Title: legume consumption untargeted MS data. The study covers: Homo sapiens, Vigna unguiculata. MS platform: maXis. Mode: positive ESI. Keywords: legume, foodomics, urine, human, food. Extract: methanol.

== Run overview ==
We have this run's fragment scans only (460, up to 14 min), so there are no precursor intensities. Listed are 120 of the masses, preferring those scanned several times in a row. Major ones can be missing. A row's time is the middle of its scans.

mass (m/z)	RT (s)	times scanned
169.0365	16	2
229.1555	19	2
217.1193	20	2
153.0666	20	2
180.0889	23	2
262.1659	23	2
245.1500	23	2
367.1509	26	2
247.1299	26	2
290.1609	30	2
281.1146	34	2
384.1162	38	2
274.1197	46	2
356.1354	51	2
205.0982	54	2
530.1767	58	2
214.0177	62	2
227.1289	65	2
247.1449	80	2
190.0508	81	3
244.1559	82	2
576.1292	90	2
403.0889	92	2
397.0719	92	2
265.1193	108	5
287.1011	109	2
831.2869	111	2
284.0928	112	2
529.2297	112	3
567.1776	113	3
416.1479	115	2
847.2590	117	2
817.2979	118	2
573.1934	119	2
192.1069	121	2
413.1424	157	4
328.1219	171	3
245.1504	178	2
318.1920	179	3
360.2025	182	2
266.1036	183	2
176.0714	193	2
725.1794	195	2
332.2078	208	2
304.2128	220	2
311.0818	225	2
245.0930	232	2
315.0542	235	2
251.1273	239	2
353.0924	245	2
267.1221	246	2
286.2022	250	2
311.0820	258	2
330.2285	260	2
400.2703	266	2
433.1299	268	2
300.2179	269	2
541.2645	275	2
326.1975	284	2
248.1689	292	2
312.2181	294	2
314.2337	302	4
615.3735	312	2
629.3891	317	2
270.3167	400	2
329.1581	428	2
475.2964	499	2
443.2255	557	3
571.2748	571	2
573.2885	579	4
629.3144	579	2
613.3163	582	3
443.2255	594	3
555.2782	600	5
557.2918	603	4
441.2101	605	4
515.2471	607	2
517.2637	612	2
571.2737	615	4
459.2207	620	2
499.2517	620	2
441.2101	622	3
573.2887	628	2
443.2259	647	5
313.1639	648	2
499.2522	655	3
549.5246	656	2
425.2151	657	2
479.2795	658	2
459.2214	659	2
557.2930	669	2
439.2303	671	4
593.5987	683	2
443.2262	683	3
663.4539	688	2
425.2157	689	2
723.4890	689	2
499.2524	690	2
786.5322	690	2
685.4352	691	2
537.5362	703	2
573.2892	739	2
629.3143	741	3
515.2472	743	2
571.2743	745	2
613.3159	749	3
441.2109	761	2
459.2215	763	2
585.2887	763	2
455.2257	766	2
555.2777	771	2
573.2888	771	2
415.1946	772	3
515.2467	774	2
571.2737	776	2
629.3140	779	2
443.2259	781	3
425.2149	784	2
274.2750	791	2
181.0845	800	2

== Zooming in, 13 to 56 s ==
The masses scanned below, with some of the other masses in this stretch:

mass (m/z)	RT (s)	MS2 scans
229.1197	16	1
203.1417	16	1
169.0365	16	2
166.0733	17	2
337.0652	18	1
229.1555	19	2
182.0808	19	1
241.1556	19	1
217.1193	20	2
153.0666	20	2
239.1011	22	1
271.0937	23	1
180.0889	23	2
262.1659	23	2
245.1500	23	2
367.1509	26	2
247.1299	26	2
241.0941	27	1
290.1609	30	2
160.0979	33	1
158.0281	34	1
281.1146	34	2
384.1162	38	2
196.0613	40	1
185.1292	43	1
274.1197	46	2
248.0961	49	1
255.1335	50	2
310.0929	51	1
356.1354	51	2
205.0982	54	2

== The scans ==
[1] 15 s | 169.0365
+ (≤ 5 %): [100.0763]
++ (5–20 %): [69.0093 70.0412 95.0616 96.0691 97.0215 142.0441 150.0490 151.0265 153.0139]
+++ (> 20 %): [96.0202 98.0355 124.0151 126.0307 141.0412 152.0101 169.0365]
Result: [M+H]+ of C5H4N4O3. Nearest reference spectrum Uric acid, O=c1[nH]c(=O)c2[nH]c(=O)[nH]c2[nH]1; the fit is partial, so an isomer is as likely.
Peaks:
69.0093: C2HN2O+
96.0202: C3H2N3O+
98.0355: C3H4N3O+
124.0151: C4H2N3O2+
126.0307: C4H4N3O2+
141.0412: C4H5N4O2+
151.0265: C5H3N4O2+
169.0365: precursor

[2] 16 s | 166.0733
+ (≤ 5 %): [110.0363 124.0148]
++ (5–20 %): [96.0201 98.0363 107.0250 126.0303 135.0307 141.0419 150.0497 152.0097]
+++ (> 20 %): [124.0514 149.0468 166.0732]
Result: Likely formula C6H7N5O ([M+H]+, ion C6H8N5O+). Likely class: Imidazopyrimidines.
Chance of each structure for C6H7N5O [M+H]+:
7-MeG, Cn1cnc2nc(N)nc(O)c21, p=14%
9-Methylguanine, Cn1cnc2c(O)nc(N)nc21, p=5%
1-Methylguanine, Cn1c(N)nc2nc[nH]c2c1=O, p=4%
none of these, p=77%
Peaks:
96.0201: C3H2N3O+
98.0363: C3H4N3O+
107.0250: C5H3N2O+
110.0363: C4H4N3O+
124.0514: C5H6N3O+
135.0307: C5H3N4O+
149.0468: C6H5N4O+
166.0732: precursor

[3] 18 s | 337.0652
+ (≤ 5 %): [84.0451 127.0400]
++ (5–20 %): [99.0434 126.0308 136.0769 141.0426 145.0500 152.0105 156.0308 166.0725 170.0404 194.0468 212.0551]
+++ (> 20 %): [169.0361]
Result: Comes out with scan 1, and together they fit one molecule, C5H4N4O3, as [M+H]+ there and [2M+H]+ here. Likely Uric acid, O=c1[nH]c(=O)c2[nH]c(O)nc2[nH]1 (C5H4N4O3, [2M+H]+). Another ion of the same compound would help confirm this.
Peaks:
84.0451: C4H6NO+
126.0308: C4H4N3O2+
169.0361: C5H5N4O3+

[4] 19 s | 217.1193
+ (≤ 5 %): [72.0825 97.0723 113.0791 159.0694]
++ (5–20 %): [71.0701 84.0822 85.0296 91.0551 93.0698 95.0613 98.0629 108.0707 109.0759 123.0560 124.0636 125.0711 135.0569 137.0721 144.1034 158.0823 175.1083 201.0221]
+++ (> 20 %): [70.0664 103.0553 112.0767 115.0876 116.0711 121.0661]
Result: [M+H]+ of C9H16N2O4; a weak lead is 2,5-Bis(acetylamino)pentanoic acid, CC(=O)NCCCC(NC(C)=O)C(=O)O or something close to it. Likely class: Carboxylic acids and derivatives.
Chance of each structure for C9H16N2O4 [M+H]+:
2,5-Bis(acetylamino)pentanoic acid, CC(=O)NCCCC(NC(C)=O)C(=O)O, p=45%
none of these, p=55%
Peaks:
70.0664: C4H8N+
84.0822: C5H10N+
85.0296: C4H5O2+
91.0551: C7H7+
93.0698: C7H9+
95.0613: C5H7N2+
103.0553: C8H7+
109.0759: C6H9N2+
112.0767: C6H10NO+
115.0876: C5H11N2O+
116.0711: C5H10NO2+
121.0661: C8H9O+
123.0560: C6H7N2O+
124.0636: C6H8N2O+•
125.0711: C6H9N2O+
135.0569: C7H7N2O+
144.1034: C7H14NO2+
158.0823: C7H12NO3+
175.1083: C7H15N2O3+

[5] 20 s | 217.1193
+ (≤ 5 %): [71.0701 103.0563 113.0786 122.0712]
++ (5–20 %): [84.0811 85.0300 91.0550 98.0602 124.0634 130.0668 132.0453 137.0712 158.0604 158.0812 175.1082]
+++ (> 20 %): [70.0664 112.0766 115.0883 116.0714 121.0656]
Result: [M+H]+ of C9H16N2O4. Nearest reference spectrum 2,5-Bis(acetylamino)pentanoic acid, CC(=O)NCCCC(NC(C)=O)C(=O)O; the fit is partial, so an isomer is as likely.
Peaks:
70.0664: C4H8N+
84.0811: C5H10N+
98.0602: C5H8NO+
112.0766: C6H10NO+
116.0714: C5H10NO2+
121.0656: C8H9O+
158.0812: C7H12NO3+
175.1082: C7H15N2O3+

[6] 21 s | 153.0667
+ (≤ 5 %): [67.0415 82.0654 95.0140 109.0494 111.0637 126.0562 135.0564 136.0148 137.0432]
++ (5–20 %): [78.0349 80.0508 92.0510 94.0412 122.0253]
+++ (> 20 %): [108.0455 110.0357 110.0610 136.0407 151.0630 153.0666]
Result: Formula C7H8N2O2, ion [M+H]+. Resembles N1-Methyl-2-pyridone-5-carboxamide (Cn1cc(C(=N)O)ccc1=O) but not peak for peak; possibly an isomer.
Peaks:
78.0349: C5H4N+
80.0508: C5H6N+
82.0654: C5H8N+
92.0510: C6H6N+
108.0455: C6H6NO+
110.0610: C6H8NO+
122.0253: C6H4NO2+
135.0564: C7H7N2O+
136.0407: C7H6NO2+

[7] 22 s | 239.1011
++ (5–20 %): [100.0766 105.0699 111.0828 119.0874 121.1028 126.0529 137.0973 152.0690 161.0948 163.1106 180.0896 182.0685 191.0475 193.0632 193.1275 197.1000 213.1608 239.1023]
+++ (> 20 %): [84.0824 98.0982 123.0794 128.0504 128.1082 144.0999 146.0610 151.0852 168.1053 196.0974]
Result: Elutes with scan 4, and together they fit one molecule, C9H16N2O4, as [M+H]+ there and [M+Na]+ here. The ion is then C9H16N2NaO4+.

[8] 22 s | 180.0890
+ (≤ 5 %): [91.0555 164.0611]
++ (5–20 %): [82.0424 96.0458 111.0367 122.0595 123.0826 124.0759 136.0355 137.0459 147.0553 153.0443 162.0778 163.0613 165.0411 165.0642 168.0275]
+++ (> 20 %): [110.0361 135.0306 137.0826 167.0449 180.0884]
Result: Likely formula C7H9N5O ([M+H]+, ion C7H10N5O+).
Chance of each structure for C7H9N5O [M+H]+:
CN(C)c1nc2nc[nH]c2c(=O)[nH]1, p=32%
none of these, p=68%
Peaks:
96.0458: C5H6NO+
110.0361: C4H4N3O+
122.0595: C5H6N4+•
135.0306: C5H3N4O+
137.0826: C6H9N4+
162.0778: C7H8N5+
180.0884: precursor

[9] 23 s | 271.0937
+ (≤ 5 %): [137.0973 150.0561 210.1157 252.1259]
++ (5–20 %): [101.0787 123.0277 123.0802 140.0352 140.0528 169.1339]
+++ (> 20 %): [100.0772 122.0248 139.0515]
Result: Neutral losses: C5H8O4 to 139.0515. By mass alone: 140.0352 C6H6NO3+. No confident formula. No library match.

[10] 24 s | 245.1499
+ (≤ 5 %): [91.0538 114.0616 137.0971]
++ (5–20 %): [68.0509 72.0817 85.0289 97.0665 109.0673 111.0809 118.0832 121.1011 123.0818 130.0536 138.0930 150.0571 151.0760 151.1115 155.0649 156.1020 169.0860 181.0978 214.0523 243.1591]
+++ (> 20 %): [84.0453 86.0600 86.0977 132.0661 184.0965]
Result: Likely formula C11H20N2O4 ([M+H]+, ion C11H21N2O4+).
Chance of each structure for C11H20N2O4 [M+H]+:
isoleucyl-hydroxyproline, CCC(C)C(N)C(=O)N1CC(O)CC1C(=O)O, p=39%
CC(C)CC(N)C(=O)N1CC(O)CC1C(=O)O, p=30%
none of these, p=31%
Peaks:
72.0817: C4H10N+
84.0453: C4H6NO+
85.0289: C4H5O2+
86.0600: C4H8NO+
86.0977: C5H12N+
111.0809: C7H11O+
121.1011: C9H13+
132.0661: C5H10NO3+
137.0971: C9H13O+
138.0930: C8H12NO+
151.0760: C9H11O2+
156.1020: C8H14NO2+
169.0860: C9H13O3+
181.0978: C9H13N2O2+

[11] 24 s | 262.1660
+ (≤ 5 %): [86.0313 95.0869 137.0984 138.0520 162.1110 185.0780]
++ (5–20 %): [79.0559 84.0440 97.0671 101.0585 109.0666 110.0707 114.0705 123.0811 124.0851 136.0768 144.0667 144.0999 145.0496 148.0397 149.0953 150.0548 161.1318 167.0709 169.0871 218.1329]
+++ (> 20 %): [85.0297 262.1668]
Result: The ion is C12H24NO5+.
Peaks:
84.0440: C4H6NO+
85.0297: C4H5O2+
95.0869: C7H11+
136.0768: C8H10NO+
144.0667: C6H10NO3+
145.0496: C6H9O4+
167.0709: C9H11O3+
169.0871: C9H13O3+
262.1668: precursor

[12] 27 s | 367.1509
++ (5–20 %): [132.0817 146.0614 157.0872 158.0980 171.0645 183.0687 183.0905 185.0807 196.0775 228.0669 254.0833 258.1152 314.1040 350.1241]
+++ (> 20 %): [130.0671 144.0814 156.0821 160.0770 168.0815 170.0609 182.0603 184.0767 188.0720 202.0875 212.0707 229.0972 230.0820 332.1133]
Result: Tentative: 1-beta-D-Glucopyranosyl-L-tryptophan (C17H22N2O7, [M+H]+), NC(Cc1cn(C2OC(CO)C(O)C(O)C2O)c2ccccc12)C(=O)O, or a close isomer.
Peaks:
132.0817: C9H10N+
144.0814: C10H10N+
146.0614: C9H8NO+
156.0821: C11H10N+
158.0980: C11H12N+
160.0770: C10H10NO+
168.0815: C12H10N+
170.0609: C11H8NO+
182.0603: C12H8NO+
183.0905: C9H13NO3+•
184.0767: C12H10NO+
188.0720: C11H10NO2+
196.0775: C13H10NO+
202.0875: C12H12NO2+
230.0820: C13H12NO3+
258.1152: C15H16NO3+
314.1040: C17H16NO5+
332.1133: C17H18NO6+

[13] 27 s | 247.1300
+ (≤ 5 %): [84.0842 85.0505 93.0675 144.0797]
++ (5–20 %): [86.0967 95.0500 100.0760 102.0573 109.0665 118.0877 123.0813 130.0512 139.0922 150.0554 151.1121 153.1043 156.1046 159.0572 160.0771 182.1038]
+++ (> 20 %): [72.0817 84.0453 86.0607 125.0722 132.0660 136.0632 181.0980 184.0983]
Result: Likely formula C10H18N2O5 ([M+H]+, ion C10H19N2O5+). Likely class: Carboxylic acids and derivatives.
Chance of each structure for C10H18N2O5 [M+H]+:
gamma-glutamylvaline, CC(C)C(NC(=O)CCC(N)C(=O)O)C(=O)O, p=23%
2-amino-5-[[(1S)-1-carboxybutyl]amino]-5-oxopentanoic acid, CCCC(NC(=O)CCC(N)C(=O)O)C(=O)O, p=4%
none of these, p=73%
Peaks:
72.0817: C4H10N+
84.0453: C4H6NO+
86.0607: C4H8NO+
86.0967: C5H12N+
95.0500: C6H7O+
100.0760: C5H10NO+
118.0877: C5H12NO2+
125.0722: C6H9N2O+
130.0512: C5H8NO3+
132.0660: C5H10NO3+
136.0632: C7H8N2O+•
150.0554: C8H8NO2+
159.0572: C9H7N2O+
181.0980: C9H13N2O2+
184.0983: C9H14NO3+

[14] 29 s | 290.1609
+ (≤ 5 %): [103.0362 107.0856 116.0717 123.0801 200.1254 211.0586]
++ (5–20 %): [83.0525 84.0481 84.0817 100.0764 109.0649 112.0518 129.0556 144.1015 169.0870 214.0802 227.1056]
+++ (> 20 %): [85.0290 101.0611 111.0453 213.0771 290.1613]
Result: CAR 6:1;O2, C13H23NO6, [M+H]+; acylcarnitine by its class-specific fragments.
Peaks:
84.0817: C5H10N+
85.0290: C4H5O2+
100.0764: C5H10NO+
101.0611: C5H9O2+
107.0856: C8H11+
109.0649: C7H9O+
111.0453: C6H7O2+
116.0717: C5H10NO2+
129.0556: C6H9O3+
169.0870: C9H13O3+
213.0771: C10H13O5+
290.1613: precursor

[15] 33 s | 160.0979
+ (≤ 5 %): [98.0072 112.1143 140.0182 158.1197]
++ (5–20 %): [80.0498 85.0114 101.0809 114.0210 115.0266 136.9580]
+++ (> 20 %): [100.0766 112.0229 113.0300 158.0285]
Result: Likely formula C7H13NO3 ([M+H]+, ion C7H14NO3+). Much of the strong signal is not assigned to this ion.

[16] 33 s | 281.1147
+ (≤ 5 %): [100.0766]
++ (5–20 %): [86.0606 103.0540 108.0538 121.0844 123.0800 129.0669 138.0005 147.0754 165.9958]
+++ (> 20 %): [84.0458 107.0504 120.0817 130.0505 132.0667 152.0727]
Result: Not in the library, but it fragments like FA 9:4 amide of glutamine offset by +1.9793 = +O -CH2. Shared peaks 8, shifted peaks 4. So [M+H]+ of C13H16N2O5. The formula is firmer than the structure.
Peaks:
84.0458: C4H6NO+
86.0606: C4H8NO+
103.0540: C8H7+
107.0504: C7H7O+
120.0817: C8H10N+
129.0669: C5H9N2O2+
130.0505: C5H8NO3+

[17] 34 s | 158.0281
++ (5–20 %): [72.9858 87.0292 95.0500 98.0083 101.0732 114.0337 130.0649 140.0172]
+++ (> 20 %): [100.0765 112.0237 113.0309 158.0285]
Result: Neutral losses: H2O to 140.0172, CH2O2 to 112.0237. By mass alone: 95.0500 C6H7O+. No confident formula. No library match.

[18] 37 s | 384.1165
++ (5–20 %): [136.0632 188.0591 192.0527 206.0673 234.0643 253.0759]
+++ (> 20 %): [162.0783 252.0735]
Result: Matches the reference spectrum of S-N6-succinyladenosine. Formula C14H17N5O8, ion [M+H]+, structure O=C(O)CC(Nc1ncnc2c1ncn2C1OC(CO)C(O)C1O)C(=O)O.
Peaks:
136.0632: C5H6N5+ protonated adenine
162.0783: C7H8N5+
188.0591: C10H8N2O2+•
192.0527: C7H6N5O2+
206.0673: C7H12NO6+
234.0643: C9H8N5O3+

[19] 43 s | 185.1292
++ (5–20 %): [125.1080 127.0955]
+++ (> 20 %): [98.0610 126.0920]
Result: Likely N-[3-(2-oxopyrrolidin-1-yl)propyl]acetamide, CC(=O)NCCCN1CCCC1=O (C9H16N2O2, [M+H]+). Likely class: Pyrrolidines.
Chance of each structure for C9H16N2O2 [M+H]+:
N-[3-(2-oxopyrrolidin-1-yl)propyl]acetamide, CC(=O)NCCCN1CCCC1=O, p=77%
none of these, p=23%
Peaks:
98.0610: C5H8NO+
125.1080: C7H13N2+
126.0920: C7H12NO+

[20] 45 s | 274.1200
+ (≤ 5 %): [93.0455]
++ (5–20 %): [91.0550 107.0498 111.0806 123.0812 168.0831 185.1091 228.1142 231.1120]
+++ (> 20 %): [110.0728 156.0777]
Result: Likely formula C14H15N3O3 ([M+H]+, ion C14H16N3O3+). Likely class: Carboxylic acids and derivatives.
Chance of each structure for C14H15N3O3 [M+H]+:
O=C(Cc1ccccc1)NC(Cc1cnc[nH]1)C(=O)O, p=47%
none of these, p=53%
Peaks:
91.0550: C7H7+
93.0455: C5H5N2+
107.0498: C7H7O+
110.0728: C5H8N3+
111.0806: C7H11O+
156.0777: C6H10N3O2+
185.1091: C12H13N2+
228.1142: C13H14N3O+

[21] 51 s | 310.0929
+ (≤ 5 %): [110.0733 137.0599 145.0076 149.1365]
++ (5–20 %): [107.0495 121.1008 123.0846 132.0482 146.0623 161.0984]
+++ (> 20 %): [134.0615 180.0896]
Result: Tentative composition C14H16NO7+. Much of the strong signal is not assigned to this ion.

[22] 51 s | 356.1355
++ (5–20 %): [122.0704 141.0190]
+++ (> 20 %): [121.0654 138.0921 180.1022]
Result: Likely formula C16H21NO8 ([M+H]+, ion C16H22NO8+).
Chance of each structure for C16H21NO8 [M+H]+:
CC(=O)NCCc1ccc(OC2OC(C(=O)O)C(O)C(O)C2O)cc1 (in silico), p=21%
none of these, p=79%
Peaks:
121.0654: C8H9O+
138.0921: C8H12NO+
141.0190: C6H5O4+
180.1022: C10H14NO2+

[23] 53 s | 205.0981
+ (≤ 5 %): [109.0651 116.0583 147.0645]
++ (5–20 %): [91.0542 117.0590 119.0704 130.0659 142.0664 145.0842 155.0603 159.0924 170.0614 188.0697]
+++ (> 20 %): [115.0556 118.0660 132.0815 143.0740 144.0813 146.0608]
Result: C11H12N2O2, seen as [M+H]+. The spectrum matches Tryptophan, O=C(O)C(N)Cc1c[nH]c2ccccc12 (MSI level 2).
Peaks:
91.0542: C7H7+
115.0556: C9H7+
117.0590: C8H7N+•
118.0660: C8H8N+
130.0659: C9H8N+ indolylmethyl (quinolinium)
132.0815: C9H10N+
142.0664: C10H8N+
143.0740: C10H9N+•
144.0813: C10H10N+
146.0608: C9H8NO+
159.0924: C10H11N2+ tryptophan immonium
170.0614: C11H8NO+

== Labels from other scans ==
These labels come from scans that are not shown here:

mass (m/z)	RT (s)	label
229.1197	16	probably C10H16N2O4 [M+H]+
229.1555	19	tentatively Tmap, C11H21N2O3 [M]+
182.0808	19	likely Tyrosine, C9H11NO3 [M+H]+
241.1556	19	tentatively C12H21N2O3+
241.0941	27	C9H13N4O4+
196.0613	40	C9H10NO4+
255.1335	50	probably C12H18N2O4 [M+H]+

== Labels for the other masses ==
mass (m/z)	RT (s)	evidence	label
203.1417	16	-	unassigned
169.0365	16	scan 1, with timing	probably [M+H]+ of the molecule that gives 337.0652 (likely Uric acid)
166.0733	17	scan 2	probably C6H7N5O [M+H]+
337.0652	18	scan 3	likely Uric acid, C5H4N4O3 [2M+H]+
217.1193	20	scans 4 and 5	tentatively 2,5-Bis(acetylamino)pentanoic acid or an isomer, C9H16N2O4 [M+H]+
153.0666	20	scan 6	tentatively N1-Methyl-2-pyridone-5-carboxamide or an isomer, C7H8N2O2 [M+H]+
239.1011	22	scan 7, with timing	probably [M+Na]+ of the molecule that gives 217.1193 (tentatively 2,5-Bis(acetylamino)pentanoic acid or an isomer)
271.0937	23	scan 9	unassigned
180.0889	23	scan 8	probably C7H9N5O [M+H]+
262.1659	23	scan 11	C12H24NO5+
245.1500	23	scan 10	probably C11H20N2O4 [M+H]+
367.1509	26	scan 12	tentatively 1-beta-D-Glucopyranosyl-L-tryptophan or an isomer, C17H22N2O7 [M+H]+
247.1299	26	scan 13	probably C10H18N2O5 [M+H]+
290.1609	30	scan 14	CAR 6:1;O2, C13H23NO6 [M+H]+
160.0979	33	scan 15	probably C7H13NO3 [M+H]+ (the spectrum may be mixed)
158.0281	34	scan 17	unassigned
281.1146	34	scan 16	probably C13H16N2O5 [M+H]+
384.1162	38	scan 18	putatively S-N6-succinyladenosine, C14H17N5O8 [M+H]+
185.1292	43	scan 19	likely N-[3-(2-oxopyrrolidin-1-yl)propyl]acetamide, C9H16N2O2 [M+H]+
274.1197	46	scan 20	probably C14H15N3O3 [M+H]+
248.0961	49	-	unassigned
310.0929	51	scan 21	tentatively C14H16NO7+ (the spectrum may be mixed)
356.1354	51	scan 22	probably C16H21NO8 [M+H]+
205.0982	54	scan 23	putatively Tryptophan, C11H12N2O2 [M+H]+

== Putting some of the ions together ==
- At 18 s, 2 masses probably come from one molecule, likely Uric acid (C5H4N4O3): 337.0652 [2M+H]+ and 169.0365 [M+H]+.
- At 20 s, 2 masses probably come from one molecule, tentatively 2,5-Bis(acetylamino)pentanoic acid or an isomer (C9H16N2O4): 217.1193 [M+H]+ and 239.1011 [M+Na]+.